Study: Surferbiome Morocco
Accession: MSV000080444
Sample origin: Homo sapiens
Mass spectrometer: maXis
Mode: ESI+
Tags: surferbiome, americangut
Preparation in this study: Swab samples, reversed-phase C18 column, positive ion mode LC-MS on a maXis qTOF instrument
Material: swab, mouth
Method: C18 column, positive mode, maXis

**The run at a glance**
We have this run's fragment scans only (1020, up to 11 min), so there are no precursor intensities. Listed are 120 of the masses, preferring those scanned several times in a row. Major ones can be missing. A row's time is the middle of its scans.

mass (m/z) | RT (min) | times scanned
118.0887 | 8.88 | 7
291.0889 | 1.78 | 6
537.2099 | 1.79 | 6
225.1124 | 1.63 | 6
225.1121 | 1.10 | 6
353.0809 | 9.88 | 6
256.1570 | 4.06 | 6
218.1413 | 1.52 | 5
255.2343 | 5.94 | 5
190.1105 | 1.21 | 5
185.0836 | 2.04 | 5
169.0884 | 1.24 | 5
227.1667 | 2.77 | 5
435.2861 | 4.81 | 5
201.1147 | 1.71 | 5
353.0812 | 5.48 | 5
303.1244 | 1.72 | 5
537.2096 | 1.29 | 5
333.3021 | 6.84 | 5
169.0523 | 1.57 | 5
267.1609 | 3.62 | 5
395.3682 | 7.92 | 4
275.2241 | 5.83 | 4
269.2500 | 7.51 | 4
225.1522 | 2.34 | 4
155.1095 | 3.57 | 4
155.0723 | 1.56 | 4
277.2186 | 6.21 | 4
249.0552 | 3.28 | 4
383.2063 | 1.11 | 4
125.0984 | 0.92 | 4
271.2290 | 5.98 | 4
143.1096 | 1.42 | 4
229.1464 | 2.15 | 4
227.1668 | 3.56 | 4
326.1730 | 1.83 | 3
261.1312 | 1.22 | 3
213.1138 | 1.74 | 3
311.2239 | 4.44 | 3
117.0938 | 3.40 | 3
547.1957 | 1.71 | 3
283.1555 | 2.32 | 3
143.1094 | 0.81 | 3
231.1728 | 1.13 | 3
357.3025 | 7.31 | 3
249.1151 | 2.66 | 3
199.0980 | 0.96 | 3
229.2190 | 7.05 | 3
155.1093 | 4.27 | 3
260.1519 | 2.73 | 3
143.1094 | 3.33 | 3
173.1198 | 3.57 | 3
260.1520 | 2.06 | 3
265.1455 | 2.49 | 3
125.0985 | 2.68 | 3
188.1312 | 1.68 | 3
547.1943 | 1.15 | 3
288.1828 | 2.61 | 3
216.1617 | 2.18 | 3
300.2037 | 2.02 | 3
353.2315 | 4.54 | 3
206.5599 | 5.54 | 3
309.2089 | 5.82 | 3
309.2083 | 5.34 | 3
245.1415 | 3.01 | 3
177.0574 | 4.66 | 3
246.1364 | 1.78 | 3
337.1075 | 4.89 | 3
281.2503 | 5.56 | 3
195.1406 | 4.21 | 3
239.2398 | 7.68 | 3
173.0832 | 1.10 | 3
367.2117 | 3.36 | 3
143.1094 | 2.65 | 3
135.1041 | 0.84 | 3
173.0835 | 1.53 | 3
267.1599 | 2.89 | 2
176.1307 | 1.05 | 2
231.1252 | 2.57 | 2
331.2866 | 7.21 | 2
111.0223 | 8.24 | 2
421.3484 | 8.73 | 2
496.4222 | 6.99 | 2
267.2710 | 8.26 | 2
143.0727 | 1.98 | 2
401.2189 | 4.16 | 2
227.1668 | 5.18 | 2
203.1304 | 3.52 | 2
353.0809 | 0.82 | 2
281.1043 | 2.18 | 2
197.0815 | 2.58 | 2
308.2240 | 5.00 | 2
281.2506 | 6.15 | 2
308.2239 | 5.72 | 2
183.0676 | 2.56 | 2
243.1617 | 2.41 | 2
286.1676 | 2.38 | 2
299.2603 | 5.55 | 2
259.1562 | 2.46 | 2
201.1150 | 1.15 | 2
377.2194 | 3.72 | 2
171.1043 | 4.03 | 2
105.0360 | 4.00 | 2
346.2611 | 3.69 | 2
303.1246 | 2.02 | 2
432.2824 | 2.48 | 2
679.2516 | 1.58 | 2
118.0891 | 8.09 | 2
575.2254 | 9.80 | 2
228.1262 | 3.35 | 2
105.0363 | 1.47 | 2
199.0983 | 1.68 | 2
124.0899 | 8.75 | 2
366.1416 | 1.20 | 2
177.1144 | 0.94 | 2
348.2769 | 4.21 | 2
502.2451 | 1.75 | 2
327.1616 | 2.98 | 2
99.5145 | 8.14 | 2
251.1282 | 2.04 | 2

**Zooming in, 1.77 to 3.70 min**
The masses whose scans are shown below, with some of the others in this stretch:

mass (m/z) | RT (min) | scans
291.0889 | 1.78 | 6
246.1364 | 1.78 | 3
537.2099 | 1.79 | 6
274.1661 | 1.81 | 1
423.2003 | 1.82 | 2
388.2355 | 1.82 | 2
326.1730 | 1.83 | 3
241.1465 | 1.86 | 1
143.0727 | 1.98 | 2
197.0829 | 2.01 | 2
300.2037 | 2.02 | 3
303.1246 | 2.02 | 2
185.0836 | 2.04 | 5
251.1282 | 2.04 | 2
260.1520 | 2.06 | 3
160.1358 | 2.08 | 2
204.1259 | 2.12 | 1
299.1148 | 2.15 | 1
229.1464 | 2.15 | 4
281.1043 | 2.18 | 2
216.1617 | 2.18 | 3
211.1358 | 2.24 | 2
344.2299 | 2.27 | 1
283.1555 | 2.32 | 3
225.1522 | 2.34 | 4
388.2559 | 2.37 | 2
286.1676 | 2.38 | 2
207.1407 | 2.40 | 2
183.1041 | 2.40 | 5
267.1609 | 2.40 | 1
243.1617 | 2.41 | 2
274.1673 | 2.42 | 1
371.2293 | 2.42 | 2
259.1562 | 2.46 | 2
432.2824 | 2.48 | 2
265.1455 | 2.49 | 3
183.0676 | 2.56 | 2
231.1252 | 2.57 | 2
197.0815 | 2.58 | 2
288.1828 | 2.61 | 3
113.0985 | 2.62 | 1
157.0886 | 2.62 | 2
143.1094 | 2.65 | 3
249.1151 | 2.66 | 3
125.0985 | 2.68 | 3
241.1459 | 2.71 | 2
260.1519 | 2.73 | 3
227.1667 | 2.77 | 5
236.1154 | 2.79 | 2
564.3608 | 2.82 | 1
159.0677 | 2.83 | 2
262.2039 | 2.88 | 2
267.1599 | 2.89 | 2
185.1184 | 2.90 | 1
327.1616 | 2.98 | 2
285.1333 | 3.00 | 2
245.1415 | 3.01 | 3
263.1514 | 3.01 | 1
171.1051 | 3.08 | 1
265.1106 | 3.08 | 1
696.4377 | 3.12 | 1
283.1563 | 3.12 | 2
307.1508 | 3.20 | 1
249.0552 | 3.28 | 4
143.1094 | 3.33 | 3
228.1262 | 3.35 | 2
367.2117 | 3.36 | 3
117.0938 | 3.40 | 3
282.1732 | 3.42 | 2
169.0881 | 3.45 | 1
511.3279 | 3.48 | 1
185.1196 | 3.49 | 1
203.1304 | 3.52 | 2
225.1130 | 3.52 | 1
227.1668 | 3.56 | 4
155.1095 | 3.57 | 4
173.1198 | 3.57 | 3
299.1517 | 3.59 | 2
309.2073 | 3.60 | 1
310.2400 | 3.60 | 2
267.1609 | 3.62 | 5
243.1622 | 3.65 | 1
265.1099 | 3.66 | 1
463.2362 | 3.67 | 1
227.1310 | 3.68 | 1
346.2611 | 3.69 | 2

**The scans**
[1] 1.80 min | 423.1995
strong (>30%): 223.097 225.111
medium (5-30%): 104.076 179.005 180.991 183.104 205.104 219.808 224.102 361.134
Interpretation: No confident match or formula.

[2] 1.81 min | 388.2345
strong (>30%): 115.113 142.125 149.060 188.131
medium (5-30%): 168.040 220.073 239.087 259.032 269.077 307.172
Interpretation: Fragments with one fitting formula: 142.125 C8H16NO+.

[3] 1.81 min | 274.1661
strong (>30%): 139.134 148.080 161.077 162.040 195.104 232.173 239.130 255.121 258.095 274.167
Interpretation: Precursor loses H2O + NH3 to 239.130. Tentative composition C13H24NO5+.

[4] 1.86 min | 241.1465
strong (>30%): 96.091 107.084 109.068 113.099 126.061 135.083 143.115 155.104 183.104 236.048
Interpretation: Tentative composition C13H21O4+. This spectrum alone may not be enough to confirm it. Some main peaks are unassigned, so the spectrum may be mixed.

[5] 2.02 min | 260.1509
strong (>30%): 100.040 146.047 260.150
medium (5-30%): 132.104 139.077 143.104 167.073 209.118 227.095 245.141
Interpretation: Assigned ions: 146.047 C5H8NO4+, 139.077 C8H11O2+, 100.040 C4H6NO2+. Tentative composition C12H22NO5+.

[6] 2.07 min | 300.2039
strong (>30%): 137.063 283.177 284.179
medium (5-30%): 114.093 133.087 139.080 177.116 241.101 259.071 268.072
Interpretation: Precursor loses NH3 to 283.177. Ion formula C12H30NO7+; adduct and structure open. This scan alone may not settle the call. Some main peaks are unassigned, so the spectrum may be mixed.

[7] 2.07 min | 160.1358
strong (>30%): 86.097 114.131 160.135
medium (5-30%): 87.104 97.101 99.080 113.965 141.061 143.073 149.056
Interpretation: Precursor loses CH2O2 to 114.131. Fragments: 97.101 C7H13+, 86.097 C5H12N+. Tentative composition C8H18NO2+.

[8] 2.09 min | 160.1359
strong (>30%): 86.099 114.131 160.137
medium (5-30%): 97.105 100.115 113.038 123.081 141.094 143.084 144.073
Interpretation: Precursor loses CH2O2 to 114.131, C2H4O2 to 100.115.

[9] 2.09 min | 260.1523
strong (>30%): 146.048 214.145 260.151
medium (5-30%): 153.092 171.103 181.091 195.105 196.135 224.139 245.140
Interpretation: Precursor loses CH2O2 to 214.145, CH2O2 + H2O to 196.135. Fragment formulas: 214.145 C11H20NO3+, 196.135 C11H18NO2+, 146.048 C5H8NO4+. Tentative composition C12H22NO5+.

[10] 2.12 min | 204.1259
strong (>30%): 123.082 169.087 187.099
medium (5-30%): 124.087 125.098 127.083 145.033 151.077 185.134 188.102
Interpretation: Precursor loses NH3 to 187.099. Tentative composition C9H18NO4+.

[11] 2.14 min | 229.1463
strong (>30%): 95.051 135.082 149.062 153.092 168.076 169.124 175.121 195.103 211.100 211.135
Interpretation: Precursor loses H2O to 211.135, C2H4O2 to 169.124. Assigned ions: 211.135 C12H19O3+, 169.124 C10H17O2+, 153.092 C9H13O2+. Tentative composition C12H21O4+.

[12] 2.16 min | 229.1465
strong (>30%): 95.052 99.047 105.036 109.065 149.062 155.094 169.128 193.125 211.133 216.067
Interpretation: Precursor loses 2 H2O to 193.125. Ion C12H21O4+, likely [M+H]+ of C12H20O4; structure open. This scan alone may not settle the call.

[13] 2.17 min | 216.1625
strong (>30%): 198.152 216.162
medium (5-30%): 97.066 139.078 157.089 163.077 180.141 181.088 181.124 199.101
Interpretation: Precursor loses H2O to 198.152, H2O + NH3 to 181.124, 2 H2O to 180.141, C3H9N to 157.089. Tentative composition C11H22NO3+.

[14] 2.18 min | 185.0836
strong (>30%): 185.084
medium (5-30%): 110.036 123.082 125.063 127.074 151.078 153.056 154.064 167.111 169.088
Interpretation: Precursor loses CH4O to 153.056, C2H4O2 to 125.063. Fragment formulas: 153.056 C8H9O3+, 123.082 C8H11O+. Tentative composition C9H13O4+.

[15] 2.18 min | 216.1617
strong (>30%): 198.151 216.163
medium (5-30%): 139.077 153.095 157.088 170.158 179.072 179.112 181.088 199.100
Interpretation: Precursor loses H2O to 198.151, CH2O2 to 170.158, C3H9N to 157.088. Tentative composition C11H22NO3+.

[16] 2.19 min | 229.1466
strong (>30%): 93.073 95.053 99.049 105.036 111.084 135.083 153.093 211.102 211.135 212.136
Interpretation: Precursor loses H2O to 211.135. Ion formula C12H21O4+; adduct and structure open. This scan alone may not settle the call. Some main peaks are unassigned, so the spectrum may be mixed.

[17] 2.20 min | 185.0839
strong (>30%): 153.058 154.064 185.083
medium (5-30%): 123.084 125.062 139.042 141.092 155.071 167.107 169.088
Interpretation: Precursor loses CH4O to 153.058, C2H6O to 139.042, C2H4O2 to 125.062. Tentative composition C9H13O4+.

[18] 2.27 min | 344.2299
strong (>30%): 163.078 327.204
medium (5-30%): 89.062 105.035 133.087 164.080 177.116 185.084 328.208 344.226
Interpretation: [M+NH4]+ of C14H30O8: heptaethylene glycol, OCCOCCOCCOCCOCCOCCOCCO. Class: Organooxygen compounds.
Chance of each structure for C14H30O8 [M+NH4]+:
  heptaethylene glycol, OCCOCCOCCOCCOCCOCCOCCO (90%)
  none of these (10%)

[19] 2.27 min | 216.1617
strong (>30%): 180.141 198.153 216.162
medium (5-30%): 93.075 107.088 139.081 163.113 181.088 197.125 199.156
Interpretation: Ion formula C11H22NO3+; adduct and structure open.

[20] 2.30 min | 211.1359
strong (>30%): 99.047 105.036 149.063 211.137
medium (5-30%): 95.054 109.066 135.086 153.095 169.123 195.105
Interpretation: Ion formula C12H19O3+; adduct and structure open. This scan alone may not settle the call. Some main peaks are unassigned, so the spectrum may be mixed.

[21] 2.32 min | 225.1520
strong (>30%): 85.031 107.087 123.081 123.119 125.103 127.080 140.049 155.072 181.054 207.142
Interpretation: Precursor loses H2O to 207.142. Fragments with one fitting formula: 123.119 C9H15+.

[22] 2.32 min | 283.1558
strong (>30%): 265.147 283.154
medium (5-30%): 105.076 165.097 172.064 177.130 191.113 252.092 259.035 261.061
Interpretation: Precursor loses H2O to 265.147. Tentative composition C15H23O5+.

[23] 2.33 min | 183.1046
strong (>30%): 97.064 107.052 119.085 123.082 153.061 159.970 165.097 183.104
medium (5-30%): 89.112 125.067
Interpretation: Precursor loses C2H4O2 to 123.082. Ion formula C10H15O3+; adduct and structure open. This scan alone may not settle the call. Some main peaks are unassigned, so the spectrum may be mixed.

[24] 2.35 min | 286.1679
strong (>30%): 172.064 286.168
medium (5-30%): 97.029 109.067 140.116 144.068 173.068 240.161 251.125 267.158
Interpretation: Precursor loses CH2O2 to 240.161. Ion C14H24NO5+, likely [M+H]+ of C14H23NO5; structure open. Class: Carboxylic acids and derivatives. This scan alone may not settle the call.

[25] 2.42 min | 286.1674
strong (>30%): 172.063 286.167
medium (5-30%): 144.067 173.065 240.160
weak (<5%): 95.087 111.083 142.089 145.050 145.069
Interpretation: Fragments: 240.160 C13H22NO3+, 172.063 C7H10NO4+, 144.067 C6H10NO3+. Ion C14H24NO5+, likely [M+H]+ of C14H23NO5; structure open. Class: Carboxylic acids and derivatives.

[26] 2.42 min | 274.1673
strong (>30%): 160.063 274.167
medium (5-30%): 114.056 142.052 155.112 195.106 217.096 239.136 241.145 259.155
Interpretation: Tentative composition C13H24NO5+.

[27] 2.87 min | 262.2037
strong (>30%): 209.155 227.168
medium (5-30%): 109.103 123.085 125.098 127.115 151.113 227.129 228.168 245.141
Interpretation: Ion C13H28NO4+, likely [M+NH4]+ of C13H24O4; structure open.

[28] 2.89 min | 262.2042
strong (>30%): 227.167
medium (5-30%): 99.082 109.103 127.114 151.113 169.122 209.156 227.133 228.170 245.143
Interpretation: Ion C13H28NO4+, likely [M+NH4]+ of C13H24O4; structure open.

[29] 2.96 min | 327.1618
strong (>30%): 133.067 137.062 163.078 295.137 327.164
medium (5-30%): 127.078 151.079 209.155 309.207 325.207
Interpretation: Assigned product ions: 295.137 C19H19O3+, 163.078 C10H11O2+, 137.062 C8H9O2+, 133.067 C9H9O+, 127.078 C7H11O2+. Ion formula C20H23O4+; adduct and structure open.
Chance of each structure for C20H26O6 [M+H-2H2O]+:
  Secoisolariciresinol, COc1cc(CC(CO)C(CO)Cc2ccc(O)c(OC)c2)ccc1O (24%)
  none of these (76%)

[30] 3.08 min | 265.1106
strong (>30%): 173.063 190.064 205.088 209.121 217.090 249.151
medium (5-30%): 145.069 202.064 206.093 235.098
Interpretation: Ion formula C14H17O5+; adduct and structure open.

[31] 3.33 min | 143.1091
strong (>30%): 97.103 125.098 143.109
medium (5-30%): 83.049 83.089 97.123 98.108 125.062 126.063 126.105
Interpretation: Fragment formulas: 125.098 C8H13O+, 97.103 C7H13+, 83.049 C5H7O+. Ion C8H15O2+, likely [M+H]+ of C8H14O2; structure open. Class: Lactones.
Chance of each structure for C8H14O2 [M+H]+:
  CCCC1CCCC(=O)O1 (20%)
  gamma-Octanolactone, CCCCC1CCC(=O)O1 (12%)
  none of these (68%)

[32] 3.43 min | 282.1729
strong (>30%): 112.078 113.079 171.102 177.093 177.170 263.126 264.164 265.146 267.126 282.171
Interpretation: Precursor loses NH3 to 265.146, H2O to 264.164. Assigned ions: 265.146 C15H21O4+, 112.078 C6H10NO+. Tentative composition C15H24NO4+.

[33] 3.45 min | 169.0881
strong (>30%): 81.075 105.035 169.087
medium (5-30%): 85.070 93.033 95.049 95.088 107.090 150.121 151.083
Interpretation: Precursor loses C2H2O3 to 95.088. Tentative composition C9H13O3+. Possibly formed in the source.

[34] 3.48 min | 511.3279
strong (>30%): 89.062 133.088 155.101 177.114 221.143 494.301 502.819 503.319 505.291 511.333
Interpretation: Precursor loses NH3 to 494.301.

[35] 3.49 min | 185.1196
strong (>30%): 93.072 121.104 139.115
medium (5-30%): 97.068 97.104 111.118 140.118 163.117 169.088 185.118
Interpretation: Ion formula C10H17O3+; adduct and structure open.

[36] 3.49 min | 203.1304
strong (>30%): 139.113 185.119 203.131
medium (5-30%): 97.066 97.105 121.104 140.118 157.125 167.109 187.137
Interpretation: Fragment formulas: 185.119 C10H17O3+, 167.109 C10H15O2+, 157.125 C9H17O2+, 139.113 C9H15O+, 121.104 C9H13+, 97.066 C6H9O+. Ion C10H19O4+, likely [M+H]+ of C10H18O4; structure open. Class: Fatty Acyls.
Chance of each structure for C10H18O4 [M+H]+:
  Sebacic acid, O=C(O)CCCCCCCCC(=O)O (48%)
  none of these (52%)

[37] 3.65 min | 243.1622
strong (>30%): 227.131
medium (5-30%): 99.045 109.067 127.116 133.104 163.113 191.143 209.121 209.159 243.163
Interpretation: Fragments with one fitting formula: 109.067 C7H9O+. Ranked ion formulas (unconfirmed): C13H23O4+ 0.33.

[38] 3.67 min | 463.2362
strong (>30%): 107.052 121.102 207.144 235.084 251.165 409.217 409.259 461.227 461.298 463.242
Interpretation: Ion formula C25H35O8+; adduct and structure open. This scan alone may not settle the call.

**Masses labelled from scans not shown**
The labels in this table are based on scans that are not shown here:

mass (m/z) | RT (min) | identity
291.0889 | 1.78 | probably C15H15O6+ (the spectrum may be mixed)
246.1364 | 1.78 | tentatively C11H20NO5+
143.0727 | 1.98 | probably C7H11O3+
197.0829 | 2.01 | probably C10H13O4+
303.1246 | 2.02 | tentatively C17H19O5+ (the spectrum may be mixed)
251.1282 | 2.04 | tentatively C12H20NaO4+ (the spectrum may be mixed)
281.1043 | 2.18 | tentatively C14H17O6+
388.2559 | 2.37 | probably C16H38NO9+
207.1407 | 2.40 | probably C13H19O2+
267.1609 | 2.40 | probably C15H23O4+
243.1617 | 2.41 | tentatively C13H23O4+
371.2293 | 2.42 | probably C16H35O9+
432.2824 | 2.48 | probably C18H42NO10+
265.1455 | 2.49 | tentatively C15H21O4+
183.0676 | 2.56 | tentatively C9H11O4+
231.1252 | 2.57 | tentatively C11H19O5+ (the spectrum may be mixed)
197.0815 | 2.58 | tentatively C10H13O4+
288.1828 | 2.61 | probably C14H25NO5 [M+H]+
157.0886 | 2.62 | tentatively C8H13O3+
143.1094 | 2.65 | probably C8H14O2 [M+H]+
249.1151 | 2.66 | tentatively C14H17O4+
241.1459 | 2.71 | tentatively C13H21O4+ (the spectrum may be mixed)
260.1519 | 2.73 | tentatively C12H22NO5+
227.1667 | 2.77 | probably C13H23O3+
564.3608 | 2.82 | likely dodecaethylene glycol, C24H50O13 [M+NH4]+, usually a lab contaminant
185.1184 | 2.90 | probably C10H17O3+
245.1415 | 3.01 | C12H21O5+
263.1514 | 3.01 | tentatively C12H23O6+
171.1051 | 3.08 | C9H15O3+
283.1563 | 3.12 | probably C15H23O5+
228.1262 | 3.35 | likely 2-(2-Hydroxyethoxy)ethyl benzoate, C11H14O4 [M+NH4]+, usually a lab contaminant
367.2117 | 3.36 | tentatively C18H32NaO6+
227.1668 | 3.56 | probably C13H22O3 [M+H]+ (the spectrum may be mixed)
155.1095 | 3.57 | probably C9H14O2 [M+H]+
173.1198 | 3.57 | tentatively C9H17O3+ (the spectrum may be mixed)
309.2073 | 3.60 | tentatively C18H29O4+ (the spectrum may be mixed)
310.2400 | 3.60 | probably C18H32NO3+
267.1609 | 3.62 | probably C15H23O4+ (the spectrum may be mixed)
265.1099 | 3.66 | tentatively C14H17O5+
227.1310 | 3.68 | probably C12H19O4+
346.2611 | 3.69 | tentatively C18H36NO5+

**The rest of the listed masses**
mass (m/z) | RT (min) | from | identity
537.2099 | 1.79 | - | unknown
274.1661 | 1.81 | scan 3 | tentatively C13H24NO5+
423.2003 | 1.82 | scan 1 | unknown
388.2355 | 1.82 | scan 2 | unknown
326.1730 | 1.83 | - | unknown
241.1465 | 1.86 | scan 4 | tentatively C13H21O4+ (the spectrum may be mixed)
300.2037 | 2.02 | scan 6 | probably C12H30NO7+ (the spectrum may be mixed)
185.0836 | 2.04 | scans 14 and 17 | tentatively C9H13O4+
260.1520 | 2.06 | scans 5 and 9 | tentatively C12H22NO5+
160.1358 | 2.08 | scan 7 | tentatively C8H18NO2+
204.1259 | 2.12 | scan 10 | tentatively C9H18NO4+
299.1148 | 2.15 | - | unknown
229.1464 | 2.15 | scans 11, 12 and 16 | probably C12H20O4 [M+H]+
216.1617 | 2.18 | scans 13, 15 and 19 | tentatively C11H22NO3+
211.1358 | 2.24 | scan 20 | probably C12H19O3+ (the spectrum may be mixed)
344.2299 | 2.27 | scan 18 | heptaethylene glycol, C14H30O8 [M+NH4]+, usually a lab contaminant
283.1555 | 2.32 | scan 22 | tentatively C15H23O5+
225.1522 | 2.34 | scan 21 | unknown
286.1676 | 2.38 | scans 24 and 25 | probably C14H23NO5 [M+H]+
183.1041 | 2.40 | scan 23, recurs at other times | probably C10H15O3+ (the spectrum may be mixed) (perhaps background, or a peak's tail)
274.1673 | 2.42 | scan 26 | tentatively C13H24NO5+
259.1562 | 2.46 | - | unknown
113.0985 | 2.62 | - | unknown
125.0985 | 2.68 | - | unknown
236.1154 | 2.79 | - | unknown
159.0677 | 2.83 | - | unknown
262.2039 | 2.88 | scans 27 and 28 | probably C13H24O4 [M+NH4]+
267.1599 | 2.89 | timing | probably [M+Na]+ of the molecule that gives 262.2039 (C13H24O4)
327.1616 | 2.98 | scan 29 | C20H23O4+
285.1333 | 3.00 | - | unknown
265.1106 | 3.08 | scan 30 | C14H17O5+
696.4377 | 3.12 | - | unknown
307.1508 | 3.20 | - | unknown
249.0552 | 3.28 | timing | probably [M+K]+ of the molecule that gives 228.1262 (likely 2-(2-Hydroxyethoxy)ethyl benzoate), usually a lab contaminant
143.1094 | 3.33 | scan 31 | probably C8H14O2 [M+H]+
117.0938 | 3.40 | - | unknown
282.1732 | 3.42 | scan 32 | tentatively C15H24NO4+
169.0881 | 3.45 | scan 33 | tentatively C9H13O3+
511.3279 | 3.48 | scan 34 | unknown
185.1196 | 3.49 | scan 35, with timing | probably [M+H-H2O]+ of the molecule that gives 203.1304 (C10H18O4)
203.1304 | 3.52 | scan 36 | probably C10H18O4 [M+H]+
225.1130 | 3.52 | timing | probably [M+Na]+ of the molecule that gives 203.1304 (C10H18O4)
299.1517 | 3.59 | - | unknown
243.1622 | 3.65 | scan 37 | unknown
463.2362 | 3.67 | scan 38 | probably C25H35O8+

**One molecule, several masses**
- At 2.88 min, 2 masses probably come from one molecule, C13H24O4: 262.2039 [M+NH4]+ and 267.1599 [M+Na]+.
- At 3.35 min, 2 masses probably come from one molecule, likely 2-(2-Hydroxyethoxy)ethyl benzoate (C11H14O4), usually a lab contaminant: 228.1262 [M+NH4]+ and 249.0552 [M+K]+.
- At 3.52 min, 3 masses probably come from one molecule, C10H18O4: 203.1304 [M+H]+, 225.1130 [M+Na]+ and 185.1196 [M+H-H2O]+.